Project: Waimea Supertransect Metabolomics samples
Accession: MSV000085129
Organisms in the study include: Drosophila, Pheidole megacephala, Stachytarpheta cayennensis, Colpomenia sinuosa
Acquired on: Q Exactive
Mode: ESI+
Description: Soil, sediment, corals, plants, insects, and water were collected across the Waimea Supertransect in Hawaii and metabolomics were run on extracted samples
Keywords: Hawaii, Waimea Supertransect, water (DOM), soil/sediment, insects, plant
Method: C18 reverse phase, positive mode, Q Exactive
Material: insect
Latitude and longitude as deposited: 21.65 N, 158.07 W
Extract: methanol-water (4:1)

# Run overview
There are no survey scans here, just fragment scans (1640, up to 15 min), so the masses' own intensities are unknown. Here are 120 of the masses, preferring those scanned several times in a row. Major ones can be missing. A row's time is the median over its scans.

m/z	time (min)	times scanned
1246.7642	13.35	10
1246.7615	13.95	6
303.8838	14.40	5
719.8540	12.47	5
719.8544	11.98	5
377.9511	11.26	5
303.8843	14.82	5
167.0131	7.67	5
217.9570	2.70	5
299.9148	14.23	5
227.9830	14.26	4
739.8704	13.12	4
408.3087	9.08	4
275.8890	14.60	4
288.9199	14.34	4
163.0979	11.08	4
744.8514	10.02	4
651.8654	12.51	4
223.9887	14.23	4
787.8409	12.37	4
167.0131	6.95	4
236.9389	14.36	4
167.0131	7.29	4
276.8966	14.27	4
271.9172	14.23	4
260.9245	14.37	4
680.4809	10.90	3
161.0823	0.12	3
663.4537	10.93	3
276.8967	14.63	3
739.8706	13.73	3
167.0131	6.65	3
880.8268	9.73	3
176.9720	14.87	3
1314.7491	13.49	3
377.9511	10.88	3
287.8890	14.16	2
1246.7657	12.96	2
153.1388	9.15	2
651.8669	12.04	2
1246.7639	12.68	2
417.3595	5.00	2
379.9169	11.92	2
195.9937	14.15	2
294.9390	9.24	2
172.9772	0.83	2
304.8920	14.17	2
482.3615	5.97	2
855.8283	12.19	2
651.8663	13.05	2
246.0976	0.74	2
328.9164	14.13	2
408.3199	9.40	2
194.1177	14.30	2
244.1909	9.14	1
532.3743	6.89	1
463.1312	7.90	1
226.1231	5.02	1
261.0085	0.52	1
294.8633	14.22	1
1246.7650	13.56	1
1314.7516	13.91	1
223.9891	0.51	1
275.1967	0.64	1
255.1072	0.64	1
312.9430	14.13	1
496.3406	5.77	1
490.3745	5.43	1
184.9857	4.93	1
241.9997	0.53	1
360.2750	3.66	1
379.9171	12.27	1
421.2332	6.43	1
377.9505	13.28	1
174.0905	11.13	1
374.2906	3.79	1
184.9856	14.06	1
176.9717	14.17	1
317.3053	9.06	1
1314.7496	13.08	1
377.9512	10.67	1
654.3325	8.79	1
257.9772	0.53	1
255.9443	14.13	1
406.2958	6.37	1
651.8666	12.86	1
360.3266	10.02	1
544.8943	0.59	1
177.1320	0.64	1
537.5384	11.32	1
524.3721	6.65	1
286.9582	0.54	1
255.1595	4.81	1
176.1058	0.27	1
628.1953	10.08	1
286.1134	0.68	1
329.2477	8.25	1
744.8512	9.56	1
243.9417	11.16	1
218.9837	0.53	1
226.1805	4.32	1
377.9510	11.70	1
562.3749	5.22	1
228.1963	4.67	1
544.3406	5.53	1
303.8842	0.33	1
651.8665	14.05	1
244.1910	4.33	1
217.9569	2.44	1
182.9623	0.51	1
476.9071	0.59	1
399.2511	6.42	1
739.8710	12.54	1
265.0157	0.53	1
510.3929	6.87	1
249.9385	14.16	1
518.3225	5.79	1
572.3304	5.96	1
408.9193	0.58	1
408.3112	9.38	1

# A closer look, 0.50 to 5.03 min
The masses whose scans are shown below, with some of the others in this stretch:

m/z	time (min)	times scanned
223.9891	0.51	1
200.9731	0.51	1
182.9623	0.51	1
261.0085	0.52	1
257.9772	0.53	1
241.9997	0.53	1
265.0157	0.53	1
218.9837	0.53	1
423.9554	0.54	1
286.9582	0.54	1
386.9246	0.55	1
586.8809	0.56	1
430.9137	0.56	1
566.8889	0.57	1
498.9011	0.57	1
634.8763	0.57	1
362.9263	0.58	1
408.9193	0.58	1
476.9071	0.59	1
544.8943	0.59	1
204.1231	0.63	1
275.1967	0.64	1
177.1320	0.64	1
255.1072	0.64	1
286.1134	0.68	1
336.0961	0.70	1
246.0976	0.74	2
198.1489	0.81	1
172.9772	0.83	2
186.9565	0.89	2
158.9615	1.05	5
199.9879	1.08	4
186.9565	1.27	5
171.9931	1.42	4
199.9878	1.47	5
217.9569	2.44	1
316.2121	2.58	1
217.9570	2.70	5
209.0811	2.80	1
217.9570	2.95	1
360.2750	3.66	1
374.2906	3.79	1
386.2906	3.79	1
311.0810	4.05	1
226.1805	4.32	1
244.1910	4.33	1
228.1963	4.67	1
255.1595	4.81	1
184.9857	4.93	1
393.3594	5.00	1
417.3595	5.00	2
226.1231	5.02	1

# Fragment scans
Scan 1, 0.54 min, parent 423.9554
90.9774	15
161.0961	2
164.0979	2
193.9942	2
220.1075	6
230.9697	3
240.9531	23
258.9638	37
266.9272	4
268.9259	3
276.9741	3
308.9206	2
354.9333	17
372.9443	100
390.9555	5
Likely inorganic or metal-containing ion.

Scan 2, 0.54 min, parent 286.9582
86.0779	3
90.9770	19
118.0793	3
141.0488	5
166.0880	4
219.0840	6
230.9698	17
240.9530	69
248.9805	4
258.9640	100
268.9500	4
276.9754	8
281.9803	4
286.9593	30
Likely inorganic or metal-containing ion.

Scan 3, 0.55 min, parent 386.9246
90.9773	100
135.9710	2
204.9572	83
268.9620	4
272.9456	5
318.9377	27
Likely inorganic or metal-containing ion.

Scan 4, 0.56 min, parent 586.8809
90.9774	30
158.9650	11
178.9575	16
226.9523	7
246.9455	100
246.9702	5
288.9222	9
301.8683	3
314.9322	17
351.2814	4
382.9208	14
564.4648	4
Likely inorganic or metal-containing ion.

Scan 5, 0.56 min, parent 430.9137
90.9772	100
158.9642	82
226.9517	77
Likely salt cluster ion.

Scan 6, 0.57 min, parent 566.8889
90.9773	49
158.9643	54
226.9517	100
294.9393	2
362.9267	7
Likely salt cluster ion.

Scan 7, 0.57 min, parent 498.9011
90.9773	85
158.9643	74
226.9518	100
Likely salt cluster ion.

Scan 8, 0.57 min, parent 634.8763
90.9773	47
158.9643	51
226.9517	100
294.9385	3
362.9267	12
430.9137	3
Likely salt cluster ion.

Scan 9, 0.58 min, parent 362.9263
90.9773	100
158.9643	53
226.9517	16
Likely salt cluster ion.

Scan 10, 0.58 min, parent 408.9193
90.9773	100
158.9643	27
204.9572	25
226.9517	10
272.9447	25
Likely inorganic or metal-containing ion.

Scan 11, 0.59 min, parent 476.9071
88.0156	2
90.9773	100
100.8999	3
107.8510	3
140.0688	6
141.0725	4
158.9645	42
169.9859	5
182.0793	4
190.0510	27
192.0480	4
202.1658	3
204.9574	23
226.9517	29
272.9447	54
Likely inorganic or metal-containing ion.

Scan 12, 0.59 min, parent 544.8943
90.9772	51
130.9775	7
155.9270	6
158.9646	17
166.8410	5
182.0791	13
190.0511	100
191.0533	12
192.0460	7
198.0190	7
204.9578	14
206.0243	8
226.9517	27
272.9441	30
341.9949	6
Likely inorganic or metal-containing ion. This scan alone may not settle the call.

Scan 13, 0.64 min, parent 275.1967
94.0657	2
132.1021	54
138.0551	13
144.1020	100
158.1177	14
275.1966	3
Ion formula probably C13H27N2O4+. Likely class: Carboxylic acids and derivatives.
Peak assignments: 132.1021 C6H14NO2+; 138.0551 C7H8NO2+; 144.1020 C7H14NO2+; 158.1177 C8H16NO2+; 275.1966 C13H27N2O4+ (precursor)

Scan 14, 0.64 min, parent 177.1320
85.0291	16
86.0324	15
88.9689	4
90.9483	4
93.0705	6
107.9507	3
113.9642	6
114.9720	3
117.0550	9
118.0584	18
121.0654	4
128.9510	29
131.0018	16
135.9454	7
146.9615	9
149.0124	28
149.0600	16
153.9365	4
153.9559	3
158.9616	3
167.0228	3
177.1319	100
Ion formula probably C8H18NO3+. The selected precursor is its M+1 isotope peak.

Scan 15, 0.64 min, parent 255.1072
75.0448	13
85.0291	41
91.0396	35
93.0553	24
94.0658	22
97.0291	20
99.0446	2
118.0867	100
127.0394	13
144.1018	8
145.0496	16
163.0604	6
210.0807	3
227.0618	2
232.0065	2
Likely formula C9H18O8 ([M+H]+, ion C9H19O8+).
Structure candidates for C9H18O8 [M+H]+, most likely first: OCC(O)COC1OC(CO)C(O)C(O)C1O, p=48%; 2-(alpha-galactosyl)glycerol, OCC(CO)OC1OC(CO)C(O)C(O)C1O, p=24%; OCC(CO)OC1(O)COC(CO)C(O)C1O, p=4%; not listed, p=24%
Peak assignments: 75.0448 C3H7O2+; 85.0291 C4H5O2+; 91.0396 C3H7O3+; 93.0553 C3H9O3+; 97.0291 C5H5O2+; 127.0394 C6H7O3+; 145.0496 C6H9O4+; 163.0604 C6H11O5+

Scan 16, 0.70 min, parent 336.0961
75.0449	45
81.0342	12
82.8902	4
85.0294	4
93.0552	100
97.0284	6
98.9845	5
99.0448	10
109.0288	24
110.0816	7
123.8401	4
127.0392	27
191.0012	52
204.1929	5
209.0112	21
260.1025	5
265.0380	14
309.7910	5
[M+NH4]+ of C9H18O10S; a weak lead is O=S(=O)(O)CC1OC(OCC(O)CO)C(O)C(O)C1O or something close to it. Likely class: Glycerolipids.
Peak assignments: 75.0449 C3H7O2+; 81.0342 C5H5O+; 85.0294 C4H5O2+; 93.0552 C3H9O3+; 97.0284 C5H5O2+; 99.0448 C5H7O2+; 109.0288 C6H5O2+; 127.0392 C6H7O3+; 191.0012 C6H7O5S+; 265.0380 C9H13O7S+

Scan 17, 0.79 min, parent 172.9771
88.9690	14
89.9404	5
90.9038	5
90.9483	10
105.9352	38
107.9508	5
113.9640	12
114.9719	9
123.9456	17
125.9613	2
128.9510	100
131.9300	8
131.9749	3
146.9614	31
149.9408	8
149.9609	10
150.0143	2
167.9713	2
Likely inorganic or metal-containing ion.

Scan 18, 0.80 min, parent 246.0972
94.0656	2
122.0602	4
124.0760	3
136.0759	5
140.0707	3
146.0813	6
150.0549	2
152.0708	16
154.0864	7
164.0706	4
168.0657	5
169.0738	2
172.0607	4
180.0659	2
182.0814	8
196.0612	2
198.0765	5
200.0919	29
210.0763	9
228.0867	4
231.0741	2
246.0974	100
[M+H]+ of C10H15NO6; best candidate, uncertain: Mycosporine glycine, COC1=C(NCC(=O)O)CC(O)(CO)CC1=O. Likely class: Carboxylic acids and derivatives.
Structure candidates for C10H15NO6 [M+H]+, most likely first: Mycosporine glycine, COC1=C(NCC(=O)O)CC(O)(CO)CC1=O, p=53%; not listed, p=47%
Peak assignments: 94.0656 C6H8N+; 122.0602 C7H8NO+; 124.0760 C7H10NO+; 136.0759 C8H10NO+; 140.0707 C7H10NO2+; 146.0813 C6H12NO3+; 150.0549 C8H8NO2+; 152.0708 C8H10NO2+; 154.0864 C8H12NO2+; 164.0706 C9H10NO2+; 168.0657 C8H10NO3+; 172.0607 C7H10NO4+; 180.0659 C9H10NO3+; 182.0814 C9H12NO3+; 196.0612 C9H10NO4+; 198.0765 C9H12NO4+; 200.0919 C9H14NO4+; 210.0763 C10H12NO4+; 228.0867 C10H14NO5+; 246.0974 C10H16NO6+ (precursor)

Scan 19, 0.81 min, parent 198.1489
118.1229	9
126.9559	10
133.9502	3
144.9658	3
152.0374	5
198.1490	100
Likely formula C11H19NO2 ([M+H]+, ion C11H20NO2+).

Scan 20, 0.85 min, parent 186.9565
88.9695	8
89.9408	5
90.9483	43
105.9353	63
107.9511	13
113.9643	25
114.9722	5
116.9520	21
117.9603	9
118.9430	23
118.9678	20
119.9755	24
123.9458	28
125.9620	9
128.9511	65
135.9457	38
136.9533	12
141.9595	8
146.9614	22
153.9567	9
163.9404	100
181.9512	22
Likely inorganic or metal-containing ion.

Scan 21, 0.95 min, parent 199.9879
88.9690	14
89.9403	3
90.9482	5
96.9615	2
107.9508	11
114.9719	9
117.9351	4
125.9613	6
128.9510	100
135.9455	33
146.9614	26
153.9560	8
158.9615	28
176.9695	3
Likely inorganic or metal-containing ion.

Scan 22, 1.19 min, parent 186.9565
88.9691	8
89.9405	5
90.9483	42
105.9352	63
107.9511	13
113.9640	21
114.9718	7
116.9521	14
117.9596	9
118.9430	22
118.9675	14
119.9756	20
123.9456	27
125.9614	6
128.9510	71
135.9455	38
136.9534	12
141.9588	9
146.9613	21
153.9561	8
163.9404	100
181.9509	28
Likely inorganic or metal-containing ion.

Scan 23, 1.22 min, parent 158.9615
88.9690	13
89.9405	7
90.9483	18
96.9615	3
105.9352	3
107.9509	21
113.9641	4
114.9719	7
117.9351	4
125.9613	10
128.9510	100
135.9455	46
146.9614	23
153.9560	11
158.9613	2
Likely salt cluster ion.

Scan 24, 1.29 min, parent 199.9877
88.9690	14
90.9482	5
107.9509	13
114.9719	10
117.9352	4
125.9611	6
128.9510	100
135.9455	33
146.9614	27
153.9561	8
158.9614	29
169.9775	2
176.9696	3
Likely inorganic or metal-containing ion.

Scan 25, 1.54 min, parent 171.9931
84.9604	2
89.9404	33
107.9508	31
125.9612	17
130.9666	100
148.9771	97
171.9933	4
Likely inorganic or metal-containing ion.

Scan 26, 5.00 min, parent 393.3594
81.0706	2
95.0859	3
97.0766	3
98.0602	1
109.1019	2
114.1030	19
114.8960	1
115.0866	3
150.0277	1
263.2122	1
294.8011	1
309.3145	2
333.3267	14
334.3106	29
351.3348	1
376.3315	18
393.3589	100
Likely formula C23H44N4O ([M+H]+, ion C23H45N4O+).
Peak assignments: 81.0706 C6H9+; 95.0859 C7H11+; 97.0766 C5H9N2+; 98.0602 C5H8NO+; 109.1019 C8H13+; 114.1030 C5H12N3+; 115.0866 C5H11N2O+; 263.2122 C16H27N2O+; 333.3267 C22H41N2+; 393.3589 C23H45N4O+ (precursor)

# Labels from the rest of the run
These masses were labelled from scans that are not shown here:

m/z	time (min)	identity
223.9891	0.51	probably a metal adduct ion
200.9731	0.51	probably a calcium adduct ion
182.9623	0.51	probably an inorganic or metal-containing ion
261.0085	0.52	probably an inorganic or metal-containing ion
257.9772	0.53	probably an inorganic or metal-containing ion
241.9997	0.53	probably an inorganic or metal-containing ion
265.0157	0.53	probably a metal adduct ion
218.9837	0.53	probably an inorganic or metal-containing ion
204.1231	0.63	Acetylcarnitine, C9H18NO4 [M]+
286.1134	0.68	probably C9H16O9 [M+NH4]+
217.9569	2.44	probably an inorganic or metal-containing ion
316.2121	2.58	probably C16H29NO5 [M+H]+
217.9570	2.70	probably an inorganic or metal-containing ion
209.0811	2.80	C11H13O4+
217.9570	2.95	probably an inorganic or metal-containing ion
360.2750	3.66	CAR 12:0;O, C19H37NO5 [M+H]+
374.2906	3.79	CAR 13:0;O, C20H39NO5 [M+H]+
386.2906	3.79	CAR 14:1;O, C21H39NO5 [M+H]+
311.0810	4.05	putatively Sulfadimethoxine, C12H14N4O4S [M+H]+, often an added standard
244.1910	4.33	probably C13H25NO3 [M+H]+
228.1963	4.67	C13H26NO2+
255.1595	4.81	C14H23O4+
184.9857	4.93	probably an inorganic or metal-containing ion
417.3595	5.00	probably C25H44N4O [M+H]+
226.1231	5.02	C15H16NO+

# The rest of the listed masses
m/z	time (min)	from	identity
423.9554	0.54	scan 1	probably an inorganic or metal-containing ion
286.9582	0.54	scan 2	probably an inorganic or metal-containing ion
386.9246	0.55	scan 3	probably an inorganic or metal-containing ion
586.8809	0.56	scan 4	probably an inorganic or metal-containing ion
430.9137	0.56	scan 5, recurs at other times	probably a salt cluster ion (perhaps background, or a peak's tail)
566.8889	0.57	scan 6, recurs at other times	probably a salt cluster ion (perhaps background, or a peak's tail)
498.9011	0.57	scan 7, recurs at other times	probably a salt cluster ion (perhaps background, or a peak's tail)
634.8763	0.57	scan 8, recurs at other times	probably a salt cluster ion (perhaps background, or a peak's tail)
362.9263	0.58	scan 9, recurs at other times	probably a salt cluster ion (perhaps background, or a peak's tail)
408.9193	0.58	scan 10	probably an inorganic or metal-containing ion
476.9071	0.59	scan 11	probably an inorganic or metal-containing ion
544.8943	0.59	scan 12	probably an inorganic or metal-containing ion
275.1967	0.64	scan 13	tentatively C13H27N2O4+
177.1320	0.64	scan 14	perhaps an isotope peak of C8H18NO3+
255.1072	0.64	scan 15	probably C9H18O8 [M+H]+
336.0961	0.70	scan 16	tentatively O=S(=O)(O)CC1OC(OCC(O)CO)C(O)C(O)C1O or an isomer, C9H18O10S [M+NH4]+
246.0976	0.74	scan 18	tentatively Mycosporine glycine, C10H15NO6 [M+H]+
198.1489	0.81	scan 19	probably C11H19NO2 [M+H]+
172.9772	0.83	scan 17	probably an inorganic or metal-containing ion
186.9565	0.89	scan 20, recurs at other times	probably an inorganic or metal-containing ion (perhaps background, or a peak's tail)
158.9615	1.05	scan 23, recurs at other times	probably a salt cluster ion (perhaps background, or a peak's tail)
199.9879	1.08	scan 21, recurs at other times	probably an inorganic or metal-containing ion (perhaps background, or a peak's tail)
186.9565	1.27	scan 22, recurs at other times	probably an inorganic or metal-containing ion (perhaps background, or a peak's tail)
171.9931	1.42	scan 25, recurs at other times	probably an inorganic or metal-containing ion (perhaps background, or a peak's tail)
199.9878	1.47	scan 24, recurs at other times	probably an inorganic or metal-containing ion (perhaps background, or a peak's tail)
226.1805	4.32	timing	probably [M+H-H2O]+ of the molecule that gives 244.1910 (C13H25NO3)
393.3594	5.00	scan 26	probably C23H44N4O [M+H]+

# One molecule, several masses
- At 4.33 min, 2 masses probably come from one molecule, C13H25NO3: 244.1910 [M+H]+ and 226.1805 [M+H-H2O]+.